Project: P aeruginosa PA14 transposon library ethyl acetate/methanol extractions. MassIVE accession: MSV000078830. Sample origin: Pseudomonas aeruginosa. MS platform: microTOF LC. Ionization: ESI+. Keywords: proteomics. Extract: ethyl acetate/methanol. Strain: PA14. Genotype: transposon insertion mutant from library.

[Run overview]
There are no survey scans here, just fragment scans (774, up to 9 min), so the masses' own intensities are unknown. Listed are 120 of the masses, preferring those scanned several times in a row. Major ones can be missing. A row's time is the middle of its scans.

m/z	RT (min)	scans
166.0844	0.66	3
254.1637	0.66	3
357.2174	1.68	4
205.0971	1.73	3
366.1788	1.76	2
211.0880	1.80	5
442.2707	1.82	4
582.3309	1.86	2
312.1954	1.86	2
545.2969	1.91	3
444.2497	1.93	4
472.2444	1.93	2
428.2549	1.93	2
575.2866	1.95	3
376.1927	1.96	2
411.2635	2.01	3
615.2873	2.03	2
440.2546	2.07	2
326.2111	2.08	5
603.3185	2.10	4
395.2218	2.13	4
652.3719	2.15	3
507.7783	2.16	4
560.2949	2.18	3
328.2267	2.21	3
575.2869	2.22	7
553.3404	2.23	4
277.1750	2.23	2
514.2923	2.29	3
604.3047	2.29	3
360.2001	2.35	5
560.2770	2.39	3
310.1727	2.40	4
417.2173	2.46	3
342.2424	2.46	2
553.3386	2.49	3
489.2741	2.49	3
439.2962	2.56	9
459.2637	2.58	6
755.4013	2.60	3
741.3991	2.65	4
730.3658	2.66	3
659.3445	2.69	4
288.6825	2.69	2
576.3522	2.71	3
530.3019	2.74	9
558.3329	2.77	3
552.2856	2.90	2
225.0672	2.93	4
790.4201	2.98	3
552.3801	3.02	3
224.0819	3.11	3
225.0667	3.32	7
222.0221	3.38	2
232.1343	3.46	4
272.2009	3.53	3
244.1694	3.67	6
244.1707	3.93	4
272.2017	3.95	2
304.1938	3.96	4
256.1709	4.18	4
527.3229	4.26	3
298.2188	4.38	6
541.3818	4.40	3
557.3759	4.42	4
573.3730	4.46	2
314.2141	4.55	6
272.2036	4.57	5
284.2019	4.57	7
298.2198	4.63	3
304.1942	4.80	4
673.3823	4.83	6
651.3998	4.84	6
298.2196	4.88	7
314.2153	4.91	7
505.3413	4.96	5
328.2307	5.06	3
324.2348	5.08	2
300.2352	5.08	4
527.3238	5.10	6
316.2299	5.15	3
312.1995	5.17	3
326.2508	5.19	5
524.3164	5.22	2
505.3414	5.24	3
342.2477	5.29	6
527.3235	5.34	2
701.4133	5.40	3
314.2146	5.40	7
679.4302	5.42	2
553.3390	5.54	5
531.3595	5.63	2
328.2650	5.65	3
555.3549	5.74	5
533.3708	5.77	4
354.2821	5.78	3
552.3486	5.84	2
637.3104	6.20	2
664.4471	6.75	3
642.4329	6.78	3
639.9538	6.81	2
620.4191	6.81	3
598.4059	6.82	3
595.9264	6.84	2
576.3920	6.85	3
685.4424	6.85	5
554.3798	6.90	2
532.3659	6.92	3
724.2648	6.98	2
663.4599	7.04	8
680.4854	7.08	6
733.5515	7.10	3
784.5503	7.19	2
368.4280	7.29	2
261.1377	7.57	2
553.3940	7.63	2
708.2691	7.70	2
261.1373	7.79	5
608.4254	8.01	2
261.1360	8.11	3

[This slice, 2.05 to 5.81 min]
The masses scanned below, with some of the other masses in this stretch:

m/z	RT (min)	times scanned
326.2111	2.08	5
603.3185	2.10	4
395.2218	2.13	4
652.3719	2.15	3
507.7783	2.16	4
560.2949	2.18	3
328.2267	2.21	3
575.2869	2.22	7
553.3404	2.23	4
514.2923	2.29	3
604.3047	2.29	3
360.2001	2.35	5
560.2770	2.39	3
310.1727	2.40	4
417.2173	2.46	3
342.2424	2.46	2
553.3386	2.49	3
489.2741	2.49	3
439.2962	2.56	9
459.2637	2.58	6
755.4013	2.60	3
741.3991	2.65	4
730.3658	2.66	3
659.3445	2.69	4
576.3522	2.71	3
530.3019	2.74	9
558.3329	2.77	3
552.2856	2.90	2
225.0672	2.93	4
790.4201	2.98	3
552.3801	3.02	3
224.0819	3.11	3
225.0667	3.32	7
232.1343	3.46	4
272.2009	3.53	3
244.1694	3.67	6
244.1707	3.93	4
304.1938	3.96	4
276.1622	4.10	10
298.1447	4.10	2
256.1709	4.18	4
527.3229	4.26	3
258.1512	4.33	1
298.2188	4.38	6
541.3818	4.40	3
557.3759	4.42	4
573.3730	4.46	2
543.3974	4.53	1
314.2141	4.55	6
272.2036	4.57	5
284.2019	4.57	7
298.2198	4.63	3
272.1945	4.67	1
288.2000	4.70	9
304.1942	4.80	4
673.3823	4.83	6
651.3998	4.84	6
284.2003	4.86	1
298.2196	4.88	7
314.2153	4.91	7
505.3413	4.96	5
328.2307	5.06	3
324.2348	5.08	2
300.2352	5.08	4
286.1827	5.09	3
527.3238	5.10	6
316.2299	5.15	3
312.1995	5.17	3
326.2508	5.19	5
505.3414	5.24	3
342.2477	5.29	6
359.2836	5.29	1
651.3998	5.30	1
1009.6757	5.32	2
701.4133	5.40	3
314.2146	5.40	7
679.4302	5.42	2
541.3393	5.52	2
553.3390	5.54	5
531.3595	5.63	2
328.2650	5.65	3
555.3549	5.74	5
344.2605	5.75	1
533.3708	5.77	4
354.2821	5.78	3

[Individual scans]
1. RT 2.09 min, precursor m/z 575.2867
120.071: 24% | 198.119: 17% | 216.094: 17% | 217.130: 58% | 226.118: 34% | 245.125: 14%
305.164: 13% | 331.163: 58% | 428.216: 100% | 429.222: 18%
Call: Likely NC(=O)CCC(NC(=O)C1CCCN1C(=O)C1CCCN1C(=O)C(N)Cc1ccccc1)C(=O)NC(CO)C(=O)O or a close isomer (C27H38N6O8, [M+H]+). Confidence 0.70. Class: Polypeptides. This scan alone may not settle the call.
Peak formulas, by exact mass:
- 217.130: C8H17N4O3+
- 226.118: C10H16N3O3+
- 245.125: C9H17N4O4+

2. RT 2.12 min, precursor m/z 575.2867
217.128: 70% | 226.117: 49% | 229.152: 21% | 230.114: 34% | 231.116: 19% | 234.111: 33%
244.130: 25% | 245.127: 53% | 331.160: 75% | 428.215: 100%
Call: Best ion formula, uncertain: C27H39N6O8+. This scan alone may not settle the call. Confidence 0.67.
Peak formulas, by exact mass:
- 217.128: C8H17N4O3+
- 229.152: C11H21N2O3+
- 230.114: C9H16N3O4+
- 231.116: C18H15+
- 234.111: C13H16NO3+
- 244.130: C10H18N3O4+
Possible structures for C27H38N6O8 [M+H]+ (probability):
- 24% NC(=O)CCC(NC(=O)C1CCCN1C(=O)C1CCCN1C(=O)C(N)Cc1ccccc1)C(=O)NC(CO)C(=O)O
- 76% something else

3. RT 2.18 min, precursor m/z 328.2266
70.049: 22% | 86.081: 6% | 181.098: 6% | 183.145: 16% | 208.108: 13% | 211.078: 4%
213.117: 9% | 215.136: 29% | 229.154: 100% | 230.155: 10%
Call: Likely formula C16H29N3O4 ([M+H]+, ion C16H30N3O4+). This scan alone may not settle the call. Confidence 0.71.
Peak formulas, by exact mass:
- 181.098: C9H13N2O2+
- 229.154: C11H21N2O3+
Possible structures for C16H29N3O4 [M+H]+ (probability):
- 12% CCC(C)C(NC(=O)C1CCCN1C(=O)C(N)C(C)C)C(=O)O
- 10% Ile-Pro-Val, CCC(C)C(N)C(=O)N1CCCC1C(=O)NC(C(=O)O)C(C)C
- 6% Diprotin B, CC(C)CC(NC(=O)C1CCCN1C(=O)C(N)C(C)C)C(=O)O
- 4% Leu-Pro-Val, CC(C)CC(N)C(=O)N1CCCC1C(=O)NC(C(=O)O)C(C)C
- 68% something else

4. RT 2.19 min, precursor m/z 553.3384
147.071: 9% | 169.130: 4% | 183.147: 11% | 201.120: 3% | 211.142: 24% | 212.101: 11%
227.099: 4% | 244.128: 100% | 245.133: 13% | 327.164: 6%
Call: Best ion formula, uncertain: C26H45N6O7+. This scan alone may not settle the call. Confidence 0.61.
Peak formulas, by exact mass:
- 227.099: C5H15N4O6+
- 244.128: C10H18N3O4+

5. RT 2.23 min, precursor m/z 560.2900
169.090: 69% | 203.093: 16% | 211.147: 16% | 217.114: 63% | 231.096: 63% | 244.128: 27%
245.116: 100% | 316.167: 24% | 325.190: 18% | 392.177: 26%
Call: Likely formula C24H41N5O10 ([M+H]+, ion C24H42N5O10+). Confidence 0.90. Class: Polypeptides. This scan alone may not settle the call.
Peak formulas, by exact mass:
- 211.147: C16H19+
- 244.128: C10H18N3O4+
- 245.116: C15H17O3+
- 325.190: C15H25N4O4+
- 392.177: C14H26N5O8+
Possible structures for C24H41N5O10 [M+H]+ (probability):
- 11% CCC(C)C(NC(=O)C(CCC(=O)O)NC(=O)C(N)C(C)O)C(=O)N1CCCC1C(=O)NC(C(=O)O)C(C)O (in silico)
- 7% CC(C)CC(NC(=O)C(CCC(=O)O)NC(=O)C(N)C(C)O)C(=O)N1CCCC1C(=O)NC(C(=O)O)C(C)O (in silico)
- 82% something else

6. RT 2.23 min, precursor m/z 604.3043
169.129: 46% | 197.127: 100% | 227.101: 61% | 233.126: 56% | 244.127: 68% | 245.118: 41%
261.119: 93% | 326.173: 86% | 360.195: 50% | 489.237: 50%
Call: Likely formula C29H41N5O9 ([M+H]+, ion C29H42N5O9+). This scan alone may not settle the call. Confidence 0.85.
Peak formulas, by exact mass:
- 197.127: C10H17N2O2+
- 245.118: C15H17O3+
- 261.119: C9H17N4O5+
- 489.237: C24H33N4O7+
Possible structures for C29H41N5O9 [M+H]+ (probability):
- 43% beta-casochemotide-1, CC(C)C(NC(=O)C1CCCN1C(=O)C(N)Cc1ccc(O)cc1)C(=O)NC(CCC(=O)O)C(=O)N1CCCC1C(=O)O
- 57% something else

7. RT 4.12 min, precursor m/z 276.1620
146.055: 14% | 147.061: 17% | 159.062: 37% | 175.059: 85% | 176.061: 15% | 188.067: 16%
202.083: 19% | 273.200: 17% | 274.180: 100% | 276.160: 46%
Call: Best ion formula, uncertain: C16H22NO3+. This scan alone may not settle the call. Some main peaks are unassigned, so the spectrum may be mixed.

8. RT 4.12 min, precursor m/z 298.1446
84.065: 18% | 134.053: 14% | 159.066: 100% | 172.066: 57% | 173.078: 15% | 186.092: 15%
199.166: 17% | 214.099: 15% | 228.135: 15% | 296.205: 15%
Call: Best ion formula, uncertain: C16H21NNaO3+. Another ion of the same compound would help confirm this.

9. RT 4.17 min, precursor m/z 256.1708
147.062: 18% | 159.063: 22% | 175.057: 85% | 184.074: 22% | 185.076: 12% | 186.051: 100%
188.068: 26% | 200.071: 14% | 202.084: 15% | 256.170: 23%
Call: Ion formula C17H22NO+; adduct and structure open. This scan alone may not settle the call. Some main peaks are unassigned, so the spectrum may be mixed.

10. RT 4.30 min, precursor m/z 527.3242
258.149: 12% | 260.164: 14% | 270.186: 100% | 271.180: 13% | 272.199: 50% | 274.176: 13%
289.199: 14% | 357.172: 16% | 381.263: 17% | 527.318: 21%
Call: Best ion formula, uncertain: C26H48NaO9+. This scan alone may not settle the call. Confidence 0.72.
Peak formulas, by exact mass:
- 289.199: C15H29O5+
- 527.318: C26H48NaO9+ (precursor)

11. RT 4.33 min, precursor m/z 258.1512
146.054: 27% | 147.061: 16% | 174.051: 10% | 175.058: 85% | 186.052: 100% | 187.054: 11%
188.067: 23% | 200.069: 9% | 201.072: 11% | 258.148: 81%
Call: Likely calcium adduct ion: CaC13H25NNa+. Confidence 0.64.

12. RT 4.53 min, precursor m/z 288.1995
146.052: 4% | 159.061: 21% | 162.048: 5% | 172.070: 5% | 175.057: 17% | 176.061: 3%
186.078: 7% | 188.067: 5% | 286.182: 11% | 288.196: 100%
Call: Best ion formula, uncertain: C18H26NO2+. This scan alone may not settle the call.

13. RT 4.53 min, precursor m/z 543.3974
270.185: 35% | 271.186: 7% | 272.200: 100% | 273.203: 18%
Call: Best ion formula, uncertain: C36H51N2O2+. Confidence 0.82.
Peak formulas, by exact mass:
- 270.185: C18H24NO+
- 272.200: C18H26NO+

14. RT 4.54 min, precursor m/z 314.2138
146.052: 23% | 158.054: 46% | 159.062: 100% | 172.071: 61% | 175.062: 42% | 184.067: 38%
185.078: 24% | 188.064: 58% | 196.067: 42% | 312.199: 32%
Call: Best ion formula, uncertain: C20H28NO2+. This scan alone may not settle the call. Some main peaks are unassigned, so the spectrum may be mixed.

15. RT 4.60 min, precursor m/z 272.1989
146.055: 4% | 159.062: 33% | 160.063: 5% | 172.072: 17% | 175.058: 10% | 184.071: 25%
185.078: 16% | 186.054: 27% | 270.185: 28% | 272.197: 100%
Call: Likely magnesium adduct ion: MgC13H27N3Na+. Confidence 0.73.

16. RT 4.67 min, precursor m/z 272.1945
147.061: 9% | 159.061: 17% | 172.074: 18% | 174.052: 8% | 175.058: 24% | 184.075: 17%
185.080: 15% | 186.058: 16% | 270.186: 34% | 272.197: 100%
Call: Likely magnesium adduct ion: MgC13H27N3Na+. Confidence 0.73.

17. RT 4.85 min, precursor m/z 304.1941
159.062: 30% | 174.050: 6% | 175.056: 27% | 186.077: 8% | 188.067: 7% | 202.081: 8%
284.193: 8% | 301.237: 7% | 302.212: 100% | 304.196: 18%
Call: Best ion formula, uncertain: C18H26NO3+. This scan alone may not settle the call. Some main peaks are unassigned, so the spectrum may be mixed.

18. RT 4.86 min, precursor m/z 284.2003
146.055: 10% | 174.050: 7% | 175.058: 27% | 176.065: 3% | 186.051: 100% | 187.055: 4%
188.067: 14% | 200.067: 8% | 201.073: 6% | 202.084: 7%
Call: Best ion formula, uncertain: C19H26NO+. This scan alone may not settle the call. Some main peaks are unassigned, so the spectrum may be mixed.

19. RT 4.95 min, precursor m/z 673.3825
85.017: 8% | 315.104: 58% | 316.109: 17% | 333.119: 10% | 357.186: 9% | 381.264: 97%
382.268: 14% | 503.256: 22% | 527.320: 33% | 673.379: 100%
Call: Tentatively Rha-Rha-C10-C10, CCCCCCCC(CC(=O)O)OC(=O)CC(CCCCCCC)OC1OC(C)C(O)C(O)C1OC1OC(C)C(O)C(O)C1O or a related isomer (C32H58O13, [M+Na]+). Confidence 0.64. Class: Fatty Acyls.
Peak formulas, by exact mass:
- 527.320: C26H48NaO9+
- 673.379: C32H58NaO13+ (precursor)

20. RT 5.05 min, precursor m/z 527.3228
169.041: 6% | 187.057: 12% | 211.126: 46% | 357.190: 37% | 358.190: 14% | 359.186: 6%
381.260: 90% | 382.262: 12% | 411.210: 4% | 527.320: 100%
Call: Likely Rha-C10-C10, CCCCCCCC(CC(=O)O)OC(=O)CC(CCCCCCC)OC1OC(C)C(O)C(O)C1O or a close isomer (C26H48O9, [M+Na]+). Confidence 0.77. Class: Fatty Acyls.
Peak formulas, by exact mass:
- 187.057: C6H12NaO5+
- 381.260: C20H38NaO5+
- 527.320: C26H48NaO9+ (precursor)

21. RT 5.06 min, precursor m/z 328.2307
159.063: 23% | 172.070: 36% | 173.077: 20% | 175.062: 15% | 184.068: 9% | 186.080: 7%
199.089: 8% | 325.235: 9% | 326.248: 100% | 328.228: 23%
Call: Best ion formula, uncertain: C21H30NO2+. This scan alone may not settle the call. Some main peaks are unassigned, so the spectrum may be mixed.

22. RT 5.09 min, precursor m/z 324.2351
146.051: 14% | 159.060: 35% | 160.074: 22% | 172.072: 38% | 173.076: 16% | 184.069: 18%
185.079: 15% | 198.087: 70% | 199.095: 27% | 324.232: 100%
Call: Best ion formula, uncertain: C22H30NO+. This scan alone may not settle the call. Some main peaks are unassigned, so the spectrum may be mixed.

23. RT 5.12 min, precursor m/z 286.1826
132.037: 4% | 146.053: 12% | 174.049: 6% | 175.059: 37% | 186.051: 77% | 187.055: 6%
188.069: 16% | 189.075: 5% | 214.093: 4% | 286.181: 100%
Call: Best ion formula, uncertain: C18H24NO2+. This scan alone may not settle the call. Some main peaks are unassigned, so the spectrum may be mixed.

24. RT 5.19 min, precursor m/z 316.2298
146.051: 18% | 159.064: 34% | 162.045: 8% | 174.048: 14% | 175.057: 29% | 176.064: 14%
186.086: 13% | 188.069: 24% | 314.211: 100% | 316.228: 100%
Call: Best ion formula, uncertain: C20H30NO2+. This scan alone may not settle the call.

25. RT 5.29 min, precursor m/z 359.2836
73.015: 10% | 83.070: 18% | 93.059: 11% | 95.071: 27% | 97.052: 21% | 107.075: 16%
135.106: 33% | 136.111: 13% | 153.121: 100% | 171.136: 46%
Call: Best ion formula, uncertain: C20H39O5+. This scan alone may not settle the call. Some main peaks are unassigned, so the spectrum may be mixed.

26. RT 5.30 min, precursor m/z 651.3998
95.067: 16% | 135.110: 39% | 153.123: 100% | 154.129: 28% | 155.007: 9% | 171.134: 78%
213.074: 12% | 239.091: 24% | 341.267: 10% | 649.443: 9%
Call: Best ion formula, uncertain: C32H59O13+. This scan alone may not settle the call. Some main peaks are unassigned, so the spectrum may be mixed.

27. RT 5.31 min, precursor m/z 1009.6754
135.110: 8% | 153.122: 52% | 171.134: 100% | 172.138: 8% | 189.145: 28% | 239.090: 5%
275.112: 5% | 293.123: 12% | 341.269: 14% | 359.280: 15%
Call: Ion formula C52H97O18+; adduct and structure open. Another ion of the same compound would help confirm this. Some main peaks are unassigned, so the spectrum may be mixed.

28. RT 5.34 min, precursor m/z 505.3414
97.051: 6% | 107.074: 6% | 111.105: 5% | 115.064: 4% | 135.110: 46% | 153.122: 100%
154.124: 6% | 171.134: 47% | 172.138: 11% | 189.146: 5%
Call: Best ion formula, uncertain: C26H49O9+. This scan alone may not settle the call. Some main peaks are unassigned, so the spectrum may be mixed.

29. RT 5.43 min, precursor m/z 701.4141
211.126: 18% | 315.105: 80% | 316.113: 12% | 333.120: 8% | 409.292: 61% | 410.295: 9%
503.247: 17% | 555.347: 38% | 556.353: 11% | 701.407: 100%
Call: Likely formula C34H62O13 ([M+Na]+, ion C34H62NaO13+). Confidence 0.92. Class: Fatty Acyls.
Peak formulas, by exact mass:
- 333.120: C14H21O9+
- 555.347: C28H52NaO9+
- 701.407: C34H62NaO13+ (precursor)

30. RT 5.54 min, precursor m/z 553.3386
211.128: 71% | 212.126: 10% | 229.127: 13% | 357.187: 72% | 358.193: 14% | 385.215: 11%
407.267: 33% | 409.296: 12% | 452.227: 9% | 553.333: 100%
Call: Ion formula C28H50NaO9+; adduct and structure open. This scan alone may not settle the call.

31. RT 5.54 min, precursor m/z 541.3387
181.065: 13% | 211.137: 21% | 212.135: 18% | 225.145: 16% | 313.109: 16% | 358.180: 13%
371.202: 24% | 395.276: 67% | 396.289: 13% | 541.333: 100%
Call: Likely formula C27H50O9 ([M+Na]+, ion C27H50NaO9+). Confidence 0.92. Class: Fatty Acyls. This scan alone may not settle the call.
Peak formulas, by exact mass:
- 181.065: C13H9O+
- 225.145: C11H22NaO3+
- 371.202: C17H32NaO7+
- 395.276: C21H40NaO5+
- 541.333: C27H50NaO9+ (precursor)
Possible structures for C27H50O9 [M+Na]+ (probability):
- 13% CCCCCCCCC(CC(=O)O)OC(=O)CC(CCCCCCC)OC1OC(C)C(O)C(O)C1O (in silico)
- 5% CCCCCCCC(CC(=O)OC)OC(=O)CC(CCCCCCC)OC1OC(C)C(O)C(O)C1O (in silico)
- 82% something else

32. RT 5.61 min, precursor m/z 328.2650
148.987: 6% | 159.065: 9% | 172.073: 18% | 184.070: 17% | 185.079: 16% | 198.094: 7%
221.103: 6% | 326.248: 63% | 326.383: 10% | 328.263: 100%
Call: Best ion formula, uncertain: C22H34NO+. This scan alone may not settle the call.

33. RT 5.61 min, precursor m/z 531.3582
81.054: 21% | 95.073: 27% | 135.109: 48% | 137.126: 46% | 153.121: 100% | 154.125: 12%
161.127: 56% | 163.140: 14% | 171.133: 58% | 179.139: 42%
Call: Best ion formula, uncertain: C28H51O9+. This scan alone may not settle the call. Some main peaks are unassigned, so the spectrum may be mixed.

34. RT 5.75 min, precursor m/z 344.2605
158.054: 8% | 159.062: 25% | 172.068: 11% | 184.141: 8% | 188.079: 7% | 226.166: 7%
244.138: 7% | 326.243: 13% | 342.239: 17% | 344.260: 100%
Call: Ion formula C22H34NO2+; adduct and structure open. This scan alone may not settle the call.

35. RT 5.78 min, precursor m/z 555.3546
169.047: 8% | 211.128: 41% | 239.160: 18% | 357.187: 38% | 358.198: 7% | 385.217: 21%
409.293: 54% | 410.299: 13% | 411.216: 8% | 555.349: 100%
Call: Tentatively CCCCCCCCCC(CC(=O)O)OC(=O)CC(CCCCCCC)OC1OC(C)C(O)C(O)C1O or a related isomer (C28H52O9, [M+Na]+). Confidence 0.51.
Peak formulas, by exact mass:
- 169.047: C6H10NaO4+
- 239.160: C12H24NaO3+
- 385.217: C18H34NaO7+
- 409.293: C22H42NaO5+
- 555.349: C28H52NaO9+ (precursor)
Possible structures for C28H52O9 [M+Na]+ (probability):
- 41% CCCCCCCCCC(CC(=O)O)OC(=O)CC(CCCCCCC)OC1OC(C)C(O)C(O)C1O
- 14% CCCCCCCCCC(CC(=O)OC(CCCCCCC)CC(=O)O)OC1OC(C)C(O)C(O)C1O
- 45% something else

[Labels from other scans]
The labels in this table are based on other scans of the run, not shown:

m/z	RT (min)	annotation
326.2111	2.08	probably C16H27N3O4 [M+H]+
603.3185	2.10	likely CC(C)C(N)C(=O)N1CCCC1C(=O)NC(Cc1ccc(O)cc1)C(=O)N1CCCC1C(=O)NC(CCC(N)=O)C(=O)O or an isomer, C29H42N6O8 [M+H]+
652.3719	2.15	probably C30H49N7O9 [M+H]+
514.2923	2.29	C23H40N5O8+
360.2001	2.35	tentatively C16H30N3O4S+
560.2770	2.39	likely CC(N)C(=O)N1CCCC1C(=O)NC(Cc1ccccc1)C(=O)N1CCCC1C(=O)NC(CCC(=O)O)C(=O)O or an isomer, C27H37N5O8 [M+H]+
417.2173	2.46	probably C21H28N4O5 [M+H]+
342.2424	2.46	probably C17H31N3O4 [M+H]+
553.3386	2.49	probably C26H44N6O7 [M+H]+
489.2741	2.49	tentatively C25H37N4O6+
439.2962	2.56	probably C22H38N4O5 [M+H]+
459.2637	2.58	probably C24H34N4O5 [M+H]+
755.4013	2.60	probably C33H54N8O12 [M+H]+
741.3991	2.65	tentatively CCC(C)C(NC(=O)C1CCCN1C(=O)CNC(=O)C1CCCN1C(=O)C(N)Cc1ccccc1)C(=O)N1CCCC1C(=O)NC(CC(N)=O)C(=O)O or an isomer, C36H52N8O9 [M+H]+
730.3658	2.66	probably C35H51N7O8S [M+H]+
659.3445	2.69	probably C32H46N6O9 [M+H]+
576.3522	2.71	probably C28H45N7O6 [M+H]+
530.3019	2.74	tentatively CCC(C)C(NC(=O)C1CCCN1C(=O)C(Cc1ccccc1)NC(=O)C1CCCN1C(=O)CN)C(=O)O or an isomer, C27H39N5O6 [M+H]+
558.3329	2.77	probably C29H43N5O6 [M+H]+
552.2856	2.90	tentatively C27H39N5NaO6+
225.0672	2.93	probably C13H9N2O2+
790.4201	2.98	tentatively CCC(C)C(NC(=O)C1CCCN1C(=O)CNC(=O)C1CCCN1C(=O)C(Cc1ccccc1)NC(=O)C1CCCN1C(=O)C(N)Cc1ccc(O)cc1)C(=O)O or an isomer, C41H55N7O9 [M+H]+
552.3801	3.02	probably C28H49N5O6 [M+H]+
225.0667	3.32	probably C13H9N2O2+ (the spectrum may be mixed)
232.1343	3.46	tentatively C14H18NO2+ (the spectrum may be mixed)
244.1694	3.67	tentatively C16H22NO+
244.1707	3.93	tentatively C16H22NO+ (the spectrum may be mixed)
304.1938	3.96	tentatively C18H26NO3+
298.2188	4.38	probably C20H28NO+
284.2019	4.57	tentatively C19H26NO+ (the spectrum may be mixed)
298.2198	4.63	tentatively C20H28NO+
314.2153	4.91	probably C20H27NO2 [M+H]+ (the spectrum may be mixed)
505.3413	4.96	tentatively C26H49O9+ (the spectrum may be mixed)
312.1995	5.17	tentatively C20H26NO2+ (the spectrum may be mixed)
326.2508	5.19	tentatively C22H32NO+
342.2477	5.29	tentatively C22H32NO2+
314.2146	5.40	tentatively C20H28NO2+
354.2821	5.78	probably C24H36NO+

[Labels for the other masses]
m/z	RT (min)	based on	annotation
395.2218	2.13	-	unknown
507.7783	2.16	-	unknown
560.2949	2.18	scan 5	probably C24H41N5O10 [M+H]+
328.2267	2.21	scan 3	probably C16H29N3O4 [M+H]+
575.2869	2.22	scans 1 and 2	likely NC(=O)CCC(NC(=O)C1CCCN1C(=O)C1CCCN1C(=O)C(N)Cc1ccccc1)C(=O)NC(CO)C(=O)O or an isomer, C27H38N6O8 [M+H]+
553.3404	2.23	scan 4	tentatively C26H45N6O7+
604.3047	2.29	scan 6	probably C29H41N5O9 [M+H]+
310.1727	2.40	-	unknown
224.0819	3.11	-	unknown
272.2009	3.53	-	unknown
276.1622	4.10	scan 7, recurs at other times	tentatively C16H22NO3+ (the spectrum may be mixed) (perhaps background, or a peak's tail)
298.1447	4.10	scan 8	tentatively C16H21NNaO3+
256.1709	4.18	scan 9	probably C17H22NO+ (the spectrum may be mixed)
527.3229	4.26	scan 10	tentatively C26H48NaO9+
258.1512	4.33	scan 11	probably a calcium adduct ion
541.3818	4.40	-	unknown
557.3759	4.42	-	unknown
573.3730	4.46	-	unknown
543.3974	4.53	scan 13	tentatively C36H51N2O2+
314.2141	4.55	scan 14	tentatively C20H28NO2+ (the spectrum may be mixed)
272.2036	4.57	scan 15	probably a magnesium adduct ion
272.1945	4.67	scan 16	probably a magnesium adduct ion
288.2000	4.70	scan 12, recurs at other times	tentatively C18H26NO2+ (perhaps background, or a peak's tail)
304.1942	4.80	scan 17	tentatively C18H26NO3+ (the spectrum may be mixed)
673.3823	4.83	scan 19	tentatively Rha-Rha-C10-C10 or an isomer, C32H58O13 [M+Na]+
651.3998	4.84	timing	probably [M+H]+ of the molecule that gives 673.3823 (tentatively Rha-Rha-C10-C10 or an isomer)
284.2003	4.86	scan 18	tentatively C19H26NO+ (the spectrum may be mixed)
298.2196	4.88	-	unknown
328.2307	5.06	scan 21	tentatively C21H30NO2+ (the spectrum may be mixed)
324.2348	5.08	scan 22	tentatively C22H30NO+ (the spectrum may be mixed)
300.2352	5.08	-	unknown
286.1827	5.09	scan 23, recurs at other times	tentatively C18H24NO2+ (the spectrum may be mixed) (perhaps background, or a peak's tail)
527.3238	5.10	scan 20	likely Rha-C10-C10 or an isomer, C26H48O9 [M+Na]+
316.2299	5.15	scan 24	tentatively C20H30NO2+
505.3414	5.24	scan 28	tentatively C26H49O9+ (the spectrum may be mixed)
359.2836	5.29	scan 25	tentatively C20H39O5+ (the spectrum may be mixed)
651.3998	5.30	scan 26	tentatively C32H59O13+ (the spectrum may be mixed)
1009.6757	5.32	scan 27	probably C52H97O18+ (the spectrum may be mixed)
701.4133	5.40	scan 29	probably C34H62O13 [M+Na]+
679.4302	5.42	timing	probably [M+H]+ of the molecule that gives 701.4133 (C34H62O13)
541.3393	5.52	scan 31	probably C27H50O9 [M+Na]+
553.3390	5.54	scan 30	probably C28H50NaO9+
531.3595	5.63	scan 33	tentatively C28H51O9+ (the spectrum may be mixed)
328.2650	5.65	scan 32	tentatively C22H34NO+
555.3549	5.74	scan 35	tentatively CCCCCCCCCC(CC(=O)O)OC(=O)CC(CCCCCCC)OC1OC(C)C(O)C(O)C1O or an isomer, C28H52O9 [M+Na]+
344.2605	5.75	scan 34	probably C22H34NO2+
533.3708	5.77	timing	probably [M+H]+ of the molecule that gives 555.3549 (C28H52O9)

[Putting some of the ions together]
- At 4.83 min, 2 masses probably come from one molecule, tentatively Rha-Rha-C10-C10 or an isomer (C32H58O13): 673.3823 [M+Na]+ and 651.3998 [M+H]+.
- At 5.40 min, 2 masses probably come from one molecule, C34H62O13: 701.4133 [M+Na]+ and 679.4302 [M+H]+.
- At 5.74 min, 2 masses probably come from one molecule, tentatively CCCCCCCCCC(CC(=O)O)OC(=O)CC(CCCCCCC)OC1OC(C)C(O)C(O)C1O or an isomer (C28H52O9): 555.3549 [M+Na]+ and 533.3708 [M+H]+.